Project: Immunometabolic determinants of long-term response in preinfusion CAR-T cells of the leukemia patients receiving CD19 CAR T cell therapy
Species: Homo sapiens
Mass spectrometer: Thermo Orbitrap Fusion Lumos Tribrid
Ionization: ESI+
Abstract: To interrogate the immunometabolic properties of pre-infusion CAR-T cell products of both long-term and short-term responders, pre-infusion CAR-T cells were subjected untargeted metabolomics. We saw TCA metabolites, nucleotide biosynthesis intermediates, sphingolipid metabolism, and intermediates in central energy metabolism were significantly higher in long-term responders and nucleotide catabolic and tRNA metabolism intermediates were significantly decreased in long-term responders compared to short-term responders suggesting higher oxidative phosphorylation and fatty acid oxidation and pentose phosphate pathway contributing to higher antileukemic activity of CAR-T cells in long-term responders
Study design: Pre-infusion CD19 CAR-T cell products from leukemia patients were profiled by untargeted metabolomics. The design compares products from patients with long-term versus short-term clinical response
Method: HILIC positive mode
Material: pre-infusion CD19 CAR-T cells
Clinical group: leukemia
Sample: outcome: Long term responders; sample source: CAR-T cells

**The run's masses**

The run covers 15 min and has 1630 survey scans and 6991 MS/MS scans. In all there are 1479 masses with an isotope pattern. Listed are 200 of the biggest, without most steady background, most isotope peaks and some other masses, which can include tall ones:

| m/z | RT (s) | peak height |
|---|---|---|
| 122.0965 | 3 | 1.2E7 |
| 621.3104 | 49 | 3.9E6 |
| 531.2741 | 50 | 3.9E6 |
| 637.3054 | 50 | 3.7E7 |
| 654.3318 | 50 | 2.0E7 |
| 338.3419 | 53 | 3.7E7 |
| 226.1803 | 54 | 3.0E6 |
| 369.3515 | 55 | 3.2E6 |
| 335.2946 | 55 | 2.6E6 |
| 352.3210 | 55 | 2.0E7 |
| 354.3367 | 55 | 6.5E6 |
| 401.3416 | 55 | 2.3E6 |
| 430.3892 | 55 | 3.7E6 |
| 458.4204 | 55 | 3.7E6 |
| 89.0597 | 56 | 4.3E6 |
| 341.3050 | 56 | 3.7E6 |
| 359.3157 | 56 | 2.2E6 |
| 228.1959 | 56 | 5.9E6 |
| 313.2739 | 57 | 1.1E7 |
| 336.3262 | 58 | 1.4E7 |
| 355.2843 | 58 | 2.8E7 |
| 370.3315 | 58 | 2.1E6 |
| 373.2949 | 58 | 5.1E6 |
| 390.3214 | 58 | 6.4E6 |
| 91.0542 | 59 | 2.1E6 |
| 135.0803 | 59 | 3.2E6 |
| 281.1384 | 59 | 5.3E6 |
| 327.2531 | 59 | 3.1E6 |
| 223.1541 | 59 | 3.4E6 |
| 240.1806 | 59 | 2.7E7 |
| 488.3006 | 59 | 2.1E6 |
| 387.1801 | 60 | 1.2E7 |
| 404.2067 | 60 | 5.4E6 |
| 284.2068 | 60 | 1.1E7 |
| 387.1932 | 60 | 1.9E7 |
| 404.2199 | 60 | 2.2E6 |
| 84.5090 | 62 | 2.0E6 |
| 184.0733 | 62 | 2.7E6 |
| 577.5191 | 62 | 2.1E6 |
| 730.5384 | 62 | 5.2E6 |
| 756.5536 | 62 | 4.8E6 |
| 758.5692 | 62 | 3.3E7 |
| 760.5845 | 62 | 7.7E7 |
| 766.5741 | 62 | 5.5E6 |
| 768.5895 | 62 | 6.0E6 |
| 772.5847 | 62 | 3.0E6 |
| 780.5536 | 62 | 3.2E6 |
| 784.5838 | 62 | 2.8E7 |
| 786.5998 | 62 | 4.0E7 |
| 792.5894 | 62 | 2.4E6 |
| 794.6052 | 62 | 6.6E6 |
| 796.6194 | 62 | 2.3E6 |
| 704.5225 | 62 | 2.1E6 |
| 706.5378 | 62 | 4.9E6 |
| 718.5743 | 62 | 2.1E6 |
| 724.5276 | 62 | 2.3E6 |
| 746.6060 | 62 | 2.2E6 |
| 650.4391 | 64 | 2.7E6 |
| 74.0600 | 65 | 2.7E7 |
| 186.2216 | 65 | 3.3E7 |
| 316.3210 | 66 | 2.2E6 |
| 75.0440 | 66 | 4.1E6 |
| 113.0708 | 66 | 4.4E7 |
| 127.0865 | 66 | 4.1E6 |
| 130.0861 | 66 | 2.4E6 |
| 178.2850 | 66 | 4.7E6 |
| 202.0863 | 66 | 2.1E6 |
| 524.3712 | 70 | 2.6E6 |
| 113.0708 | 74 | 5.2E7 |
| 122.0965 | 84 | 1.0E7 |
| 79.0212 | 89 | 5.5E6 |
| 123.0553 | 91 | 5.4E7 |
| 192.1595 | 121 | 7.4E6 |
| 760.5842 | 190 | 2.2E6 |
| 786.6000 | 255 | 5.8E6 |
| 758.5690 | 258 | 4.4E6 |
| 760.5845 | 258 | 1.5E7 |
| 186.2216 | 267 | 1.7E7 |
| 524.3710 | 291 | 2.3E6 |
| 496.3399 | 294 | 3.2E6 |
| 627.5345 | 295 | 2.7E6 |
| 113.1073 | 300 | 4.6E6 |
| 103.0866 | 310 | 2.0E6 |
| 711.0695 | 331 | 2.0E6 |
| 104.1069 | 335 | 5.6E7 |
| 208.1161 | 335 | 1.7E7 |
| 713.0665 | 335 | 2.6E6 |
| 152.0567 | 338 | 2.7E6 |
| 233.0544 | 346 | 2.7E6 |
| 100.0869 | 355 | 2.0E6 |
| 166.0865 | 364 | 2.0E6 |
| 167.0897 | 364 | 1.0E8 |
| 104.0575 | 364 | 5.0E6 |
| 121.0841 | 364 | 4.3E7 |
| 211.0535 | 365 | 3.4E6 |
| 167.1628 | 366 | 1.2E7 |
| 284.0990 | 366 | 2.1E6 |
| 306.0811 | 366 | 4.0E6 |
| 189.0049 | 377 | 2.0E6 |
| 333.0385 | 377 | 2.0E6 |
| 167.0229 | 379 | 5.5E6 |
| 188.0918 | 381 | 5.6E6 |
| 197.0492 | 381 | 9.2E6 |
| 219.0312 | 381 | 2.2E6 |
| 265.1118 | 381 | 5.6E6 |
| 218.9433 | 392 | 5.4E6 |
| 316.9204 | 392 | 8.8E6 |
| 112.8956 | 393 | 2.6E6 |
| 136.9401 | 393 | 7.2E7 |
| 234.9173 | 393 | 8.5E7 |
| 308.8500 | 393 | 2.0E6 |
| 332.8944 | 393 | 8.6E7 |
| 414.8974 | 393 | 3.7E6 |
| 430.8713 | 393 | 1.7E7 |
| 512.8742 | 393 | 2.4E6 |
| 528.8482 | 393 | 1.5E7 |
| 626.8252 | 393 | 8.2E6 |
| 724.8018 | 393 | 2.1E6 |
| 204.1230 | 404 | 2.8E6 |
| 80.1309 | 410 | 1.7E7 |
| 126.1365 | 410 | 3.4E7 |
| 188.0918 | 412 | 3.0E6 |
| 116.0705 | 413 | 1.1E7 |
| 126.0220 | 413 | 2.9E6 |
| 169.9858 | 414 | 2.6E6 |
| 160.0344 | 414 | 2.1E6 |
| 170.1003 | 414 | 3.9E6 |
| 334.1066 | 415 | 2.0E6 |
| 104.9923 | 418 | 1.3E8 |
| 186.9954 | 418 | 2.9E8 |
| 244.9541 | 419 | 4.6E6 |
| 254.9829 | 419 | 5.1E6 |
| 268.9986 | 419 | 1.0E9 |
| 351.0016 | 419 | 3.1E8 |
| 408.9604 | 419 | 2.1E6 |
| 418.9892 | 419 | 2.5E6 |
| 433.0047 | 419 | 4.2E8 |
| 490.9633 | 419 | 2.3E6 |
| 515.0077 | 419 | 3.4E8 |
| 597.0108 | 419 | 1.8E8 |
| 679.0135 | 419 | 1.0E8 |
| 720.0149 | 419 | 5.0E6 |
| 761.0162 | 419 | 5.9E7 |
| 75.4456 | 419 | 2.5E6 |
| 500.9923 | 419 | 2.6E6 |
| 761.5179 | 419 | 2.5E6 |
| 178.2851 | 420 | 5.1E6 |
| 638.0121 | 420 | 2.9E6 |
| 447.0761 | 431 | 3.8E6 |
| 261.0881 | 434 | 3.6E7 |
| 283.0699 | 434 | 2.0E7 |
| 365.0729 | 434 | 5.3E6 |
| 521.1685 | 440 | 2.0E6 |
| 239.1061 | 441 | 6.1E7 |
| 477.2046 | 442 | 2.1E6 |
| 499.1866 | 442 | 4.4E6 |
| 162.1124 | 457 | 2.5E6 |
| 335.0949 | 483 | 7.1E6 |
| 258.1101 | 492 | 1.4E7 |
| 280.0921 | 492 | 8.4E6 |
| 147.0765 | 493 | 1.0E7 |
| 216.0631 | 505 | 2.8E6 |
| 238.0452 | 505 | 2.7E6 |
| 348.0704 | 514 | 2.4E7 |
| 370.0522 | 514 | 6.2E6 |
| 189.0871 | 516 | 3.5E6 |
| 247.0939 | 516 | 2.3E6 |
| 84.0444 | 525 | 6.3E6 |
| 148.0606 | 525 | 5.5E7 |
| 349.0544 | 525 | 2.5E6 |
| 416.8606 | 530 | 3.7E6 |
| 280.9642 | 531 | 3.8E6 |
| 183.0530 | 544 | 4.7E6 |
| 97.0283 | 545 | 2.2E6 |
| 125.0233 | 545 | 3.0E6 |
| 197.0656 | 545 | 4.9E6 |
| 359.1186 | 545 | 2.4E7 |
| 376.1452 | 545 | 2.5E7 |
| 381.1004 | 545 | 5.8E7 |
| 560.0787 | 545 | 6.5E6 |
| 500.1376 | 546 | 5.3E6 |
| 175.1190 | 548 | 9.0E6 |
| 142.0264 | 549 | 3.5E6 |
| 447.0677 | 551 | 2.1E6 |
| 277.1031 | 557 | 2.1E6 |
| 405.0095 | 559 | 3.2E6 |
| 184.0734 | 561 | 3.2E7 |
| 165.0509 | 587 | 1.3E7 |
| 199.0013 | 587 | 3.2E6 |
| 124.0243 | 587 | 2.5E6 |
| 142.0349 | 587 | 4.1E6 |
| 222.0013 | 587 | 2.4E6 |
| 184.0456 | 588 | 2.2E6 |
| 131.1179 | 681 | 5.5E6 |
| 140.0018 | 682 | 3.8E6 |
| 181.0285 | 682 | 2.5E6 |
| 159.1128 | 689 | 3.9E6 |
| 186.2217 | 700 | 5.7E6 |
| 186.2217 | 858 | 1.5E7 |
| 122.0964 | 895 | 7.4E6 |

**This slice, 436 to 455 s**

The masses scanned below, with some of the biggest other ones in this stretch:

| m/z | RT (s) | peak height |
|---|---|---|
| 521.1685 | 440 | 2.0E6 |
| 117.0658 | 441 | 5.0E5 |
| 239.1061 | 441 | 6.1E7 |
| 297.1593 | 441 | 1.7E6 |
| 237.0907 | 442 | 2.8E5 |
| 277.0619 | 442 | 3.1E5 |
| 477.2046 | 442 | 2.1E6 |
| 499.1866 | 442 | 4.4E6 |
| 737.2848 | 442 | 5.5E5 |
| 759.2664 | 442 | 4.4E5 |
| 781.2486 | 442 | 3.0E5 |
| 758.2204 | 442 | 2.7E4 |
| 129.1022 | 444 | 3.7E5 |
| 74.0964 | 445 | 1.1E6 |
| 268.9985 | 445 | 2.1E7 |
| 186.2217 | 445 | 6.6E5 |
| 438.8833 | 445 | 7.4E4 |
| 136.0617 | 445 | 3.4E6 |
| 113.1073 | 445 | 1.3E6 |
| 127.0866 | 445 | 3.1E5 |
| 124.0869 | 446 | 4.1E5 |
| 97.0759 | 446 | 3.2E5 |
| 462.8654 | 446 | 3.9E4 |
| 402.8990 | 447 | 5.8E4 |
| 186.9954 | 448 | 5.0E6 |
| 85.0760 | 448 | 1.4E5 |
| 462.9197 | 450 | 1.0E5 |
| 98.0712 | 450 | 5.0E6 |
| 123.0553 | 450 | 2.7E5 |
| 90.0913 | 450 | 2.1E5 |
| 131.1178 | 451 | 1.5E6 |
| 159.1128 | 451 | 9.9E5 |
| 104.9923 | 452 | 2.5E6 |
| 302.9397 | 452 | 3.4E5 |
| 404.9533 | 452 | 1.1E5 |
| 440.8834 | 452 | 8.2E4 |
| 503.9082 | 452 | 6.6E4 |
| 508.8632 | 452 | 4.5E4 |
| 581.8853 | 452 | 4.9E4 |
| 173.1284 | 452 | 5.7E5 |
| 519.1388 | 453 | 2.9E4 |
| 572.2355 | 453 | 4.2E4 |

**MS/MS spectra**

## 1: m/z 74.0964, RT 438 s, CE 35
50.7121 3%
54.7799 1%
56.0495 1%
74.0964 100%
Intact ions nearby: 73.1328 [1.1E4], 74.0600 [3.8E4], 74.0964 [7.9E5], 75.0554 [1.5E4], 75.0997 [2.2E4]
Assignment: Ion formula C4H12N+; adduct and structure open. This scan alone may not settle the call.

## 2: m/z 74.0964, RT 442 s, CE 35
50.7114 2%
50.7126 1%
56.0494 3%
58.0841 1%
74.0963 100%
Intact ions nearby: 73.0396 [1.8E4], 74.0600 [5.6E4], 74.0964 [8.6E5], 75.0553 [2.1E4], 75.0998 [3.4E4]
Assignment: Ion formula C4H12N+; adduct and structure open. This scan alone may not settle the call.

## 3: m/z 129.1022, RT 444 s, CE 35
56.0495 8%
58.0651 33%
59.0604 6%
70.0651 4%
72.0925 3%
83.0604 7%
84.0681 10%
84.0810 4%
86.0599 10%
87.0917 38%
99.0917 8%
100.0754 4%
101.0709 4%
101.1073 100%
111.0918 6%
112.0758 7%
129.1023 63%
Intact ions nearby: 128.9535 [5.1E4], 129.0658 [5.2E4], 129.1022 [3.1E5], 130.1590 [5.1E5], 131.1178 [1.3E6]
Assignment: Likely formula C6H12N2O ([M+H]+, ion C6H13N2O+).
Peak formulas, by exact mass:
  56.0495 = C3H6N+
  58.0651 = C3H8N+
  59.0604 = C2H7N2+
  70.0651 = C4H8N+
  83.0604 = C4H7N2+
  86.0599 = C4H8NO+
  87.0917 = C4H11N2+
  99.0917 = C5H11N2+
  100.0754 = C5H10NO+
  101.1073 = C5H13N2+
  111.0918 = C6H11N2+
  112.0758 = C6H10NO+
  129.1023 = C6H13N2O+ precursor
Ranked candidates for C6H12N2O [M+H]+:
  4-methylpiperazine-1-carbaldehyde, CN1CCN(C=O)CC1 (0.35)
  1-Acetylpiperazine, CC(=O)N1CCNCC1 (0.04)
  not listed (0.61)

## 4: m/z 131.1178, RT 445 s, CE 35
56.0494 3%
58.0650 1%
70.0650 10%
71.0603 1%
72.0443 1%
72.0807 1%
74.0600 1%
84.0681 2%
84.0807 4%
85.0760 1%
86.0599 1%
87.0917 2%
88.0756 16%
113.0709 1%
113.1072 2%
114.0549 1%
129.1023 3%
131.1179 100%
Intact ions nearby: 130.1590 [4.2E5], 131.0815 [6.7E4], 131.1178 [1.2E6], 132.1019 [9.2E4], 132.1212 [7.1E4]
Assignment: [M+H]+ of C6H14N2O. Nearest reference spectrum 1-Piperazineethanol, OCCN1CCNCC1; the fit is partial, so an isomer is as likely.
Peak formulas, by exact mass:
  56.0494 = C3H6N+
  58.0650 = C3H8N+
  70.0650 = C4H8N+
  84.0807 = C5H10N+
  88.0756 = C4H10NO+
  113.1072 = C6H13N2+
  131.1179 = C6H15N2O+ precursor

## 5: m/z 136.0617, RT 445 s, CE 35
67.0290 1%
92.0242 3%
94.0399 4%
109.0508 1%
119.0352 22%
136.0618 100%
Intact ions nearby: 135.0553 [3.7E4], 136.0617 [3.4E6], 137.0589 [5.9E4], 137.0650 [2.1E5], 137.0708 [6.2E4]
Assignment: Putatively Adenine (C5H5N5, [M+H]+): c1(N)ncnc2[nH]cnc12.
Peak formulas, by exact mass:
  67.0290 = C3H3N2+
  92.0242 = C4H2N3+
  94.0399 = C4H4N3+
  109.0508 = C4H5N4+
  119.0352 = C5H3N4+
  136.0618 = C5H6N5+ precursor

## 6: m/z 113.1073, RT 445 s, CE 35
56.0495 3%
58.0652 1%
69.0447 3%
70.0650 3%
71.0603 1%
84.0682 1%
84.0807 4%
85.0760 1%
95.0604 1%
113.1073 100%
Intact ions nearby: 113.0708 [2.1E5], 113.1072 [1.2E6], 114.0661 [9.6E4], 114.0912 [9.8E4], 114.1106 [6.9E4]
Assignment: Tentative: 1,4-Diazabicyclo[2.2.2]octane (C6H12N2, [M+H]+), N12CCN(CC1)CC2, or a close isomer.
Peak formulas, by exact mass:
  56.0495 = C3H6N+
  58.0652 = C3H8N+
  70.0650 = C4H8N+
  84.0807 = C5H10N+
  113.1073 = C6H13N2+ precursor

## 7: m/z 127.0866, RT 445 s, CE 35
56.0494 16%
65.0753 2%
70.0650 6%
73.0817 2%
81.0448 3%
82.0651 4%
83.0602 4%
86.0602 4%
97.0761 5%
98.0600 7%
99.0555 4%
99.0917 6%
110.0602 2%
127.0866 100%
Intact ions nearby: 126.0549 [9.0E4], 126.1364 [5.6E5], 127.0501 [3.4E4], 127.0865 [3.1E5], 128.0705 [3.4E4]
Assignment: Ion formula C6H11N2O+; adduct and structure open.
Peak formulas, by exact mass:
  56.0494 = C3H6N+
  70.0650 = C4H8N+
  81.0448 = C4H5N2+
  82.0651 = C5H8N+
  83.0602 = C4H7N2+
  86.0602 = C4H8NO+
  97.0761 = C5H9N2+
  98.0600 = C5H8NO+
  99.0555 = C4H7N2O+
  99.0917 = C5H11N2+
  110.0602 = C6H8NO+
  127.0866 = C6H11N2O+ precursor

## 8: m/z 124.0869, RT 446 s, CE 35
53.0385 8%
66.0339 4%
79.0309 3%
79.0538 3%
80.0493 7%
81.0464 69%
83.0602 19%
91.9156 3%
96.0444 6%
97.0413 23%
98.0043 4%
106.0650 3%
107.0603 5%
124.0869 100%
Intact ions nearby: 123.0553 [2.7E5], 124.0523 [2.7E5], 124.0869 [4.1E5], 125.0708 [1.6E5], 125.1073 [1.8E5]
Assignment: Likely formula C6H9N3 ([M+H]+, ion C6H10N3+).

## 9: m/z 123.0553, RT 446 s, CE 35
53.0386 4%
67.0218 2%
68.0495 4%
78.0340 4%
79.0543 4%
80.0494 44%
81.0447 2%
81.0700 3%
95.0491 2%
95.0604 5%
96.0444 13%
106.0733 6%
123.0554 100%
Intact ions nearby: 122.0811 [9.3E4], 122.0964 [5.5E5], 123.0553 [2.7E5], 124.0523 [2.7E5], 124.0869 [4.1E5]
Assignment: Tentative: Nicotinamide (C6H6N2O, [M+H]+), NC(=O)c1cccnc1, or a close isomer. Alternative with the same formula: Isonicotinamide (NC(=O)c1ccncc1).
Peak formulas, by exact mass:
  53.0386 = C4H5+
  68.0495 = C4H6N+
  78.0340 = C5H4N+
  80.0494 = C5H6N+
  96.0444 = C5H6NO+
  123.0554 = C6H7N2O+ precursor

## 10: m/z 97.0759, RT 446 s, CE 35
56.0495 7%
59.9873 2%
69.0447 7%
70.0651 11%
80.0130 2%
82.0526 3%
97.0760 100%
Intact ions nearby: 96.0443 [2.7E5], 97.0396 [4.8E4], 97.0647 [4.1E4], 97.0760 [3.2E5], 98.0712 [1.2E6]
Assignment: Ion formula C5H9N2+; adduct and structure open.
Peak formulas, by exact mass:
  56.0495 = C3H6N+
  69.0447 = C3H5N2+
  70.0651 = C4H8N+
  97.0760 = C5H9N2+ precursor

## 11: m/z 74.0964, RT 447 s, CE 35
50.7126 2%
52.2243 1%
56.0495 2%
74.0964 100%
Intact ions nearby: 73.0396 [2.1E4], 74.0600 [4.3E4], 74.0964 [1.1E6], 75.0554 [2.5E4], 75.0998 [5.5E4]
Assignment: Ion formula C4H12N+; adduct and structure open. This scan alone may not settle the call.

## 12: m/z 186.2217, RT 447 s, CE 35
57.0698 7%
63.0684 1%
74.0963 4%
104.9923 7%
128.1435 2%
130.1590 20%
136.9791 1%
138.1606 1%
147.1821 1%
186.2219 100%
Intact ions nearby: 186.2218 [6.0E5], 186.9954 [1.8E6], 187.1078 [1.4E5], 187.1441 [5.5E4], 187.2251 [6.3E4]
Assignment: Ion formula C12H28N+; adduct and structure open. Class: Organonitrogen compounds.
Peak formulas, by exact mass:
  57.0698 = C4H9+
  74.0963 = C4H12N+
  128.1435 = C8H18N+
  130.1590 = C8H20N+
  186.2219 = C12H28N+ precursor

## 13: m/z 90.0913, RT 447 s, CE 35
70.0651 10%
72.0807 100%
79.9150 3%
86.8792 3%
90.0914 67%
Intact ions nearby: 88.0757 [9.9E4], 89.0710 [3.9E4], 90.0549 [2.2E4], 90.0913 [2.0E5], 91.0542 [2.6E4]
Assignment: Likely formula C4H11NO ([M+H]+, ion C4H12NO+).
Peak formulas, by exact mass:
  72.0807 = C4H10N+
  90.0914 = C4H12NO+ precursor
Ranked candidates for C4H11NO [M+H]+:
  Dimethylethanolamine, CN(C)CCO (0.21)
  2-(ethylamino)ethanol, CCNCCO (0.03)
  not listed (0.76)

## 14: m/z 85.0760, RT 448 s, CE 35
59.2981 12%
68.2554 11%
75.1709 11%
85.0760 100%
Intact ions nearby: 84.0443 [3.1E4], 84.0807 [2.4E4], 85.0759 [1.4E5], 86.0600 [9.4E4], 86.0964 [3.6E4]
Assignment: Ion formula C4H9N2+; adduct and structure open. Possibly formed in the source.

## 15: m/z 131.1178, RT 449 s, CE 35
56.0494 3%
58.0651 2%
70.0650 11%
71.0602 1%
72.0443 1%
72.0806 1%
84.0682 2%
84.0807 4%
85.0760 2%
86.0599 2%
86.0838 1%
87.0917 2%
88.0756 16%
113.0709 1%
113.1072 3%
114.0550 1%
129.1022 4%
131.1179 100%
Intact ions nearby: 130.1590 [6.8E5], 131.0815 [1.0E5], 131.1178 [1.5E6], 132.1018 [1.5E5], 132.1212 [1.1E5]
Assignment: Formula C6H14N2O, ion [M+H]+. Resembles 1-Piperazineethanol (OCCN1CCNCC1) but not peak for peak; possibly an isomer.
Peak formulas, by exact mass:
  56.0494 = C3H6N+
  58.0651 = C3H8N+
  70.0650 = C4H8N+
  84.0807 = C5H10N+
  88.0756 = C4H10NO+
  113.1072 = C6H13N2+
  131.1179 = C6H15N2O+ precursor

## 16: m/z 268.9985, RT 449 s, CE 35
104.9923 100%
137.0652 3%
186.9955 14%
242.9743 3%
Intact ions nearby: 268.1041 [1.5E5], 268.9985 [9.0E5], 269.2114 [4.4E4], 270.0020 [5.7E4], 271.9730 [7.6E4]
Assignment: Likely salt cluster ion: C6H9O6Na4+.

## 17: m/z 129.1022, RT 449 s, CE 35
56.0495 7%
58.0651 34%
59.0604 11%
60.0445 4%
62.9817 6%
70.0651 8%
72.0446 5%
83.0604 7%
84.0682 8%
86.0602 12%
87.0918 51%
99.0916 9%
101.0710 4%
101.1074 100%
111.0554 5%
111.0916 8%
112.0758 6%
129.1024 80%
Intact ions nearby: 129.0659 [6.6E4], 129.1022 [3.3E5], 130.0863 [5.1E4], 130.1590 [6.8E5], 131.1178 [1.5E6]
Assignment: Likely formula C6H12N2O ([M+H]+, ion C6H13N2O+).
Peak formulas, by exact mass:
  56.0495 = C3H6N+
  58.0651 = C3H8N+
  59.0604 = C2H7N2+
  60.0445 = C2H6NO+
  70.0651 = C4H8N+
  72.0446 = C3H6NO+
  83.0604 = C4H7N2+
  86.0602 = C4H8NO+
  87.0918 = C4H11N2+
  99.0916 = C5H11N2+
  101.0710 = C4H9N2O+
  101.1074 = C5H13N2+
  111.0916 = C6H11N2+
  112.0758 = C6H10NO+
  129.1024 = C6H13N2O+ precursor
Ranked candidates for C6H12N2O [M+H]+:
  4-methylpiperazine-1-carbaldehyde, CN1CCN(C=O)CC1 (0.35)
  1-Acetylpiperazine, CC(=O)N1CCNCC1 (0.04)
  not listed (0.61)

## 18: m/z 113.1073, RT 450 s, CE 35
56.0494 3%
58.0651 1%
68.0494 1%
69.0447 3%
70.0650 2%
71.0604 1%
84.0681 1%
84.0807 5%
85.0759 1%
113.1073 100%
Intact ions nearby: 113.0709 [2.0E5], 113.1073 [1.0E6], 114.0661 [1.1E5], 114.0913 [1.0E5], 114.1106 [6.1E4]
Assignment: C6H12N2, [M+H]+: 1,4-Diazabicyclo[2.2.2]octane or an isomer (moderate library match). C1CN2CCN1CC2.
Peak formulas, by exact mass:
  56.0494 = C3H6N+
  58.0651 = C3H8N+
  70.0650 = C4H8N+
  84.0807 = C5H10N+
  113.1073 = C6H13N2+ precursor

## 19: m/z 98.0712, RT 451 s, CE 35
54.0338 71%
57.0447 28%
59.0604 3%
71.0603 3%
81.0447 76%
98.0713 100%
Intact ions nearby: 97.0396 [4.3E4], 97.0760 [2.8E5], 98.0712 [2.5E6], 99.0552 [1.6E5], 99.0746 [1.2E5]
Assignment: Ion formula C4H8N3+; adduct and structure open.
Peak formulas, by exact mass:
  54.0338 = C3H4N+
  57.0447 = C2H5N2+
  71.0603 = C3H7N2+
  81.0447 = C4H5N2+
  98.0713 = C4H8N3+ precursor

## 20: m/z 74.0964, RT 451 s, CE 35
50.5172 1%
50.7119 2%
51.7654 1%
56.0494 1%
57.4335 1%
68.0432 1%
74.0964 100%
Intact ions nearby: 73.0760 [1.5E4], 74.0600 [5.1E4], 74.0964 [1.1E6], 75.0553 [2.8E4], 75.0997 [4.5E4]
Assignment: Ion formula probably C4H12N+. This scan alone may not settle the call.

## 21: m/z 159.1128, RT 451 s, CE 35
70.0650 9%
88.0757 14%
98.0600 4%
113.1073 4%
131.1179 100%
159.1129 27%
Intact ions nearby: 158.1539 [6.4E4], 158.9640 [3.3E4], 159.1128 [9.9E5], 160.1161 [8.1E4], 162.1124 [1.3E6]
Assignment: Ion formula C7H15N2O2+; adduct and structure open.
Peak formulas, by exact mass:
  70.0650 = C4H8N+
  88.0757 = C4H10NO+
  98.0600 = C5H8NO+
  131.1179 = C6H15N2O+
  159.1129 = C7H15N2O2+ precursor

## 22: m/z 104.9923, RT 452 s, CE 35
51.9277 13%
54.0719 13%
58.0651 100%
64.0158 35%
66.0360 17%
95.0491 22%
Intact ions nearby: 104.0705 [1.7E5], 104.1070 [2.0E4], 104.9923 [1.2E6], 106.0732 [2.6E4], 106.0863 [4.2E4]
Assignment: Unassigned.

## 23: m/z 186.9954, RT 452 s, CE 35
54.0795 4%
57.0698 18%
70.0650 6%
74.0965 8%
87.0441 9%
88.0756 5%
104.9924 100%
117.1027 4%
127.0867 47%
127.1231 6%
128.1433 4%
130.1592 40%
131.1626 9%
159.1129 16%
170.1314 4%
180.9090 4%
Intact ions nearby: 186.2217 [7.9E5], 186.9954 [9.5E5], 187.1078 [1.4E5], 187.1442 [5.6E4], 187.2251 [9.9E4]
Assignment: No annotation.

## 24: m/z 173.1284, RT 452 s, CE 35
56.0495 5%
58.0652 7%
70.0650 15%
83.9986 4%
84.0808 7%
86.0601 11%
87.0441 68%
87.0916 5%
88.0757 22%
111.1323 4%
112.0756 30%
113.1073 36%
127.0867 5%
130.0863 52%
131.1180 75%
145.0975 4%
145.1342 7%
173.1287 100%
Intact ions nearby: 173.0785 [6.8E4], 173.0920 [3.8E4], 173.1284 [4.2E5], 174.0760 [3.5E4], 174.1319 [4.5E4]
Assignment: Tentatively 1-[4-(2-hydroxyethyl)piperazin-1-yl]ethanone, CC(=O)N1CCN(CCO)CC1 or a related isomer (C8H16N2O2, [M+H]+).
Peak formulas, by exact mass:
  56.0495 = C3H6N+
  58.0652 = C3H8N+
  70.0650 = C4H8N+
  84.0808 = C5H10N+
  86.0601 = C4H8NO+
  87.0441 = C4H7O2+
  87.0916 = C4H11N2+
  88.0757 = C4H10NO+
  112.0756 = C6H10NO+
  113.1073 = C6H13N2+
  127.0867 = C6H11N2O+
  130.0863 = C6H12NO2+
  131.1180 = C6H15N2O+
  145.0975 = C6H13N2O2+
  145.1342 = C7H17N2O+
  173.1287 = C8H17N2O2+ precursor
Ranked candidates for C8H16N2O2 [M+H]+:
  1-[4-(2-hydroxyethyl)piperazin-1-yl]ethanone, CC(=O)N1CCN(CCO)CC1 (0.40)
  2-piperazin-1-ylethyl acetate, CC(=O)OCCN1CCNCC1 (0.11)
  not listed (0.49)

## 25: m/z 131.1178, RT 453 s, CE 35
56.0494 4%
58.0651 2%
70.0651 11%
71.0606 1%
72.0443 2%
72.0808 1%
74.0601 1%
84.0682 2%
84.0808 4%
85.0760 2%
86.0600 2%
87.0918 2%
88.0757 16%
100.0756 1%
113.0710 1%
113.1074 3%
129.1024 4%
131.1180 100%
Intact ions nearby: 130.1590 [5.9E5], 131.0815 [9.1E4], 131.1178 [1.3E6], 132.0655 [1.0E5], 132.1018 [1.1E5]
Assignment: Formula C6H14N2O, ion [M+H]+. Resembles 1-Piperazineethanol (N1(CCO)CCNCC1) but not peak for peak; possibly an isomer.
Peak formulas, by exact mass:
  56.0494 = C3H6N+
  58.0651 = C3H8N+
  70.0651 = C4H8N+
  84.0808 = C5H10N+
  88.0757 = C4H10NO+
  113.1074 = C6H13N2+
  131.1180 = C6H15N2O+ precursor

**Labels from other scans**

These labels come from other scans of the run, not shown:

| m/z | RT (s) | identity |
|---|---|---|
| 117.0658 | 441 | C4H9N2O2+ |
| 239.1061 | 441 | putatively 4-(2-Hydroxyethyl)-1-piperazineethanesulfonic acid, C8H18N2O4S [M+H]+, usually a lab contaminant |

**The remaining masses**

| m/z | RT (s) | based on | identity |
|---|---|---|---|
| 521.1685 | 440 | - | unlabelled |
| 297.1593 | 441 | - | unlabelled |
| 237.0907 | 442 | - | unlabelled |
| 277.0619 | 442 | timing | probably [M+K]+ of the molecule that gives 239.1061 (C8H18N2O4S), usually a lab contaminant |
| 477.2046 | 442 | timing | probably [2M+H]+ of the molecule that gives 239.1061 (C8H18N2O4S), usually a lab contaminant |
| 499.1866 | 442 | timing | probably [2M+Na]+ of the molecule that gives 239.1061 (C8H18N2O4S), usually a lab contaminant |
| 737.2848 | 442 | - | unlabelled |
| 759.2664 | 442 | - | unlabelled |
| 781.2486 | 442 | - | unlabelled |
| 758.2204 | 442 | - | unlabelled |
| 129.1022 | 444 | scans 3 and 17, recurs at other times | probably C6H12N2O [M+H]+ (perhaps background, or a peak's tail) |
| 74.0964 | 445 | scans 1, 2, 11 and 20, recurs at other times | probably C4H12N+ (perhaps background, or a peak's tail) |
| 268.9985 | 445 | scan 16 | probably a salt cluster ion |
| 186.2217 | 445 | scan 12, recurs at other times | C12H28N+ (perhaps background, or a peak's tail) |
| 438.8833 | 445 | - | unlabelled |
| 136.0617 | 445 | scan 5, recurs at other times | putatively Adenine, C5H5N5 [M+H]+ (perhaps background, or a peak's tail) |
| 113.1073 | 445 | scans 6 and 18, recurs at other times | tentatively 1,4-Diazabicyclo[2.2.2]octane or an isomer, C6H12N2 [M+H]+, usually a lab contaminant (perhaps background, or a peak's tail) |
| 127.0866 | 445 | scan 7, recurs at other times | C6H11N2O+ (perhaps background, or a peak's tail) |
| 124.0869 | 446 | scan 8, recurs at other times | probably C6H9N3 [M+H]+ (perhaps background, or a peak's tail) |
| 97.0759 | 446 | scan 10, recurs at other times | C5H9N2+ (perhaps background, or a peak's tail) |
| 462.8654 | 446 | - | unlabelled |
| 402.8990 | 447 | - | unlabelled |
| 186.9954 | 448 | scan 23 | unlabelled |
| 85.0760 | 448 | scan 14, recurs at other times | probably C4H9N2+ (perhaps background, or a peak's tail) |
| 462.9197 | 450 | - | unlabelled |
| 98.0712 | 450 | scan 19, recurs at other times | C4H8N3+ (perhaps background, or a peak's tail) |
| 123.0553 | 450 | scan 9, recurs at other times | tentatively Nicotinamide or an isomer, C6H6N2O [M+H]+ (perhaps background, or a peak's tail) |
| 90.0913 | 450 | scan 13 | probably C4H11NO [M+H]+ |
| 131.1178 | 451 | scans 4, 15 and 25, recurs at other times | tentatively 1-Piperazineethanol or an isomer, C6H14N2O [M+H]+, usually a lab contaminant (perhaps background, or a peak's tail) |
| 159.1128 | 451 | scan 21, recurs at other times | C7H15N2O2+ (perhaps background, or a peak's tail) |
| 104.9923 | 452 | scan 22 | unlabelled |
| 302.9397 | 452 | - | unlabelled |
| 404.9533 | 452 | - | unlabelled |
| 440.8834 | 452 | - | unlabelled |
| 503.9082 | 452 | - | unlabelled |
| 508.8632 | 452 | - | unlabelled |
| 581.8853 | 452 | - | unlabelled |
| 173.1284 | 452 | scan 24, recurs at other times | tentatively 1-[4-(2-hydroxyethyl)piperazin-1-yl]ethanone or an isomer, C8H16N2O2 [M+H]+ (perhaps background, or a peak's tail) |
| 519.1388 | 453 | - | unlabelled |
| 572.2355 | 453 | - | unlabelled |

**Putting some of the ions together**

- At 441 s, 4 masses probably come from one molecule, putatively 4-(2-Hydroxyethyl)-1-piperazineethanesulfonic acid (C8H18N2O4S), usually a lab contaminant: 239.1061 [M+H]+, 277.0619 [M+K]+, 477.2046 [2M+H]+ and 499.1866 [2M+Na]+.